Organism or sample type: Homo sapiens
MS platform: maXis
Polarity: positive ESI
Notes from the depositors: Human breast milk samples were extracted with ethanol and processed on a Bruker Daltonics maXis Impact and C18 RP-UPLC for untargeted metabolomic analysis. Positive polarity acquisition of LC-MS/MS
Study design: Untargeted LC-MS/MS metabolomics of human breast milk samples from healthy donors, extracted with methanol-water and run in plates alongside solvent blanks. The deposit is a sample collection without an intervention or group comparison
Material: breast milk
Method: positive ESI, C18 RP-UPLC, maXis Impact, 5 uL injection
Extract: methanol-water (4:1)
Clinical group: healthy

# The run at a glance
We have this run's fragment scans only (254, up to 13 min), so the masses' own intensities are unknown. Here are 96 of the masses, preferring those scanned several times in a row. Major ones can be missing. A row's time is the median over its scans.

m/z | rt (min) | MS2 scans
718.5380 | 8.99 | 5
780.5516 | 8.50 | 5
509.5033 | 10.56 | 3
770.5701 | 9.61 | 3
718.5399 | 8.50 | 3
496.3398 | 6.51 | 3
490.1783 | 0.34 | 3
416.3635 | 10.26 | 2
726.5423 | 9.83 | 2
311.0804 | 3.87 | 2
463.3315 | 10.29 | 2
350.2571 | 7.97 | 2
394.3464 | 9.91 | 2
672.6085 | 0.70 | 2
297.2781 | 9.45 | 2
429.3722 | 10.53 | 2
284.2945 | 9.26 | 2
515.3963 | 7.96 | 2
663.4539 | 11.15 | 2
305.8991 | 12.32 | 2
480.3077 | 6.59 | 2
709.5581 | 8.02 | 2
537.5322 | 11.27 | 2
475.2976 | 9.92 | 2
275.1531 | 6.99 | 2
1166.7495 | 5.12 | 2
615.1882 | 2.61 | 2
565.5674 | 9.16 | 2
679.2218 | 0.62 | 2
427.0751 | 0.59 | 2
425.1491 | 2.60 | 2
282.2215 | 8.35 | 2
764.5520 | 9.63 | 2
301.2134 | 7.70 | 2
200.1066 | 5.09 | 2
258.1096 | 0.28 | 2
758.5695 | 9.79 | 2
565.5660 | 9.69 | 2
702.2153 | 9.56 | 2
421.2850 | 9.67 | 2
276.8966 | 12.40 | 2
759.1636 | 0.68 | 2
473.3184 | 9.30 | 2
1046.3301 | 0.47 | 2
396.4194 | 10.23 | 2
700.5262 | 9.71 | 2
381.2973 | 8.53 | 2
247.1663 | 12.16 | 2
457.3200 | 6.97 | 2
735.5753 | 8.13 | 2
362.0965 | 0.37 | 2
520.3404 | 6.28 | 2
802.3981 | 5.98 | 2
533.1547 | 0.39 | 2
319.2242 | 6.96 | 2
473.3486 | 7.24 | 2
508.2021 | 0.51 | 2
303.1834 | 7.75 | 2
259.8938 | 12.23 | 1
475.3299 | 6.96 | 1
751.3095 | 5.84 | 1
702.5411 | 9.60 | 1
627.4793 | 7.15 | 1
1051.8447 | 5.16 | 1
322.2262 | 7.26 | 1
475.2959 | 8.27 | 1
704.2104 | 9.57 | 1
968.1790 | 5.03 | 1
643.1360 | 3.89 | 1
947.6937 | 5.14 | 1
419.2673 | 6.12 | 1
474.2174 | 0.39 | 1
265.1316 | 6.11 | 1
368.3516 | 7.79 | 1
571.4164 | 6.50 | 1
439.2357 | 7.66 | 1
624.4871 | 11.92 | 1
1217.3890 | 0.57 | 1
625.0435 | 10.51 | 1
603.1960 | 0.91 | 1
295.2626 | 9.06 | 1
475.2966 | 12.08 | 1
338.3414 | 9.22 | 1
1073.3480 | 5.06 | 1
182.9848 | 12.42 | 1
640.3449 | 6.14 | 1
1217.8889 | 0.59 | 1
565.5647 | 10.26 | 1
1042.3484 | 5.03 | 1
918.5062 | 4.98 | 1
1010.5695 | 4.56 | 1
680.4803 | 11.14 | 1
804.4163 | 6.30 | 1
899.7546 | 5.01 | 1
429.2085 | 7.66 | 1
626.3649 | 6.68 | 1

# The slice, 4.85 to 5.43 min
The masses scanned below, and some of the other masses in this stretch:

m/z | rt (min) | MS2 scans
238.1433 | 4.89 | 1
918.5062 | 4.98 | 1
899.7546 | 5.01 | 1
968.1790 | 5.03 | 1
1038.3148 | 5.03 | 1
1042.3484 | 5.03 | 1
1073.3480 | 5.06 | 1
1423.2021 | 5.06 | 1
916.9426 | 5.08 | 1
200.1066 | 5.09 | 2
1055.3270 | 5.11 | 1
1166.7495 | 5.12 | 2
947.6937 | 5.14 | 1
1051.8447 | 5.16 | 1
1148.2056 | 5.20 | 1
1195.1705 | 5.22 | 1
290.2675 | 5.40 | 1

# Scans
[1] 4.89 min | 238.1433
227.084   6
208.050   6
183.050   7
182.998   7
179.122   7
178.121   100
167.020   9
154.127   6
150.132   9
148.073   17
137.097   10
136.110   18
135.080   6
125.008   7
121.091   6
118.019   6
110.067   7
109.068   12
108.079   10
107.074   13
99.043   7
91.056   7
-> Ion formula C13H20NO3+; adduct and structure open. A better scan would help confirm this. Much of the strong signal is not assigned to this ion.

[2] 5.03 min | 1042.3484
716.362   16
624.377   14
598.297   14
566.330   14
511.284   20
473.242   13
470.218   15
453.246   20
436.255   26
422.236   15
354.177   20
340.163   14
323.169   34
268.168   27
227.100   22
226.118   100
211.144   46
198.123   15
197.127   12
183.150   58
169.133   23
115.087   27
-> Fragments with one fitting formula: 115.087 C5H11N2O+.

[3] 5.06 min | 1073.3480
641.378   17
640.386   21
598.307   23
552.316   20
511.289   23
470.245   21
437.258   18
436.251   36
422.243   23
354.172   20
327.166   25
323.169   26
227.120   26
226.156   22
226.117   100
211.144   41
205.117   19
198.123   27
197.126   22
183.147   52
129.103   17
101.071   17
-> Fragments with one fitting formula: 129.103 C6H13N2O+, 101.071 C4H9N2O+.

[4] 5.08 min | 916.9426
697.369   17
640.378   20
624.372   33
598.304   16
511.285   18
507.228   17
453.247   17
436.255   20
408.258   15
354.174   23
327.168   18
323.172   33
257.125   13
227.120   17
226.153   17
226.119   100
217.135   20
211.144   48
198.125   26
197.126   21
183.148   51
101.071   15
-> Fragments with one fitting formula: 101.071 C4H9N2O+.

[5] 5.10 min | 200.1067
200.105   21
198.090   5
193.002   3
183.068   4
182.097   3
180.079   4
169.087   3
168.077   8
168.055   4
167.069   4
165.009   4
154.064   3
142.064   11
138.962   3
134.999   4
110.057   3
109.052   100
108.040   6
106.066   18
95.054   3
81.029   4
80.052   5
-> C13H14NO+; most likely C13H13NO as [M+H]+. No structure assigned. A better scan would help confirm this. Estimated probability 0.93.
Possible structures for C13H13NO [M+H]+ (probability): 4-(2-methylanilino)phenol, Cc1ccccc1Nc1ccc(O)cc1: 19%; something else: 81%
Assigned peaks: 106.066 C7H8N+ (loss of C6H6O); 109.052 C6H7NO+•; 200.105 C13H14NO+ precursor

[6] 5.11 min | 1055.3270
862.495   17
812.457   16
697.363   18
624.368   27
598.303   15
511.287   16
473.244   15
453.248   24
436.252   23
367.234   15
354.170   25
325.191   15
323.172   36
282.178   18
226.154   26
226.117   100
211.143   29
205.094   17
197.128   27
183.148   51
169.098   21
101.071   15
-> Fragments with one fitting formula: 101.071 C4H9N2O+.

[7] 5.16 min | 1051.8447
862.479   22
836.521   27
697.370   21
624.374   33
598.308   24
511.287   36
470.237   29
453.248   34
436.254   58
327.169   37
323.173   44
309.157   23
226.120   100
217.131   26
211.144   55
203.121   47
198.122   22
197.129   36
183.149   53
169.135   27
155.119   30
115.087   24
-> Fragments with one fitting formula: 155.119 C8H15N2O+, 115.087 C5H11N2O+.

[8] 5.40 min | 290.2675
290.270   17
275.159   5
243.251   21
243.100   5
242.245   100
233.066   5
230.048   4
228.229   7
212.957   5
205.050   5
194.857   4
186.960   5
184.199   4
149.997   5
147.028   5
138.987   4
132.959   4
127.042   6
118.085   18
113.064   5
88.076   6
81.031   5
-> Ion formula C16H36NO3+; adduct and structure open. A better scan would help confirm this. Much of the strong signal is not assigned to this ion.

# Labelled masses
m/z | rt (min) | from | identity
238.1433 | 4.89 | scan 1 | probably C13H20NO3+ (the spectrum may be mixed)
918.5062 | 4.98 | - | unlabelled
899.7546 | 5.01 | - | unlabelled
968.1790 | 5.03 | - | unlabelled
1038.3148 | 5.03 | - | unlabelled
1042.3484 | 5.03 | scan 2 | unlabelled
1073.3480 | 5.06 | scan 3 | unlabelled
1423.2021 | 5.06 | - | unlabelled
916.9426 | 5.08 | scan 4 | unlabelled
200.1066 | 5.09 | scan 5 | probably C13H13NO [M+H]+
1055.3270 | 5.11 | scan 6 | unlabelled
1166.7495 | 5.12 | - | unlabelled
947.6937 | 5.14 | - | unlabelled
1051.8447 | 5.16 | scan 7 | unlabelled
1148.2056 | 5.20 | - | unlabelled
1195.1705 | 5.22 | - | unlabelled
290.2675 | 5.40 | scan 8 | probably C16H36NO3+ (the spectrum may be mixed)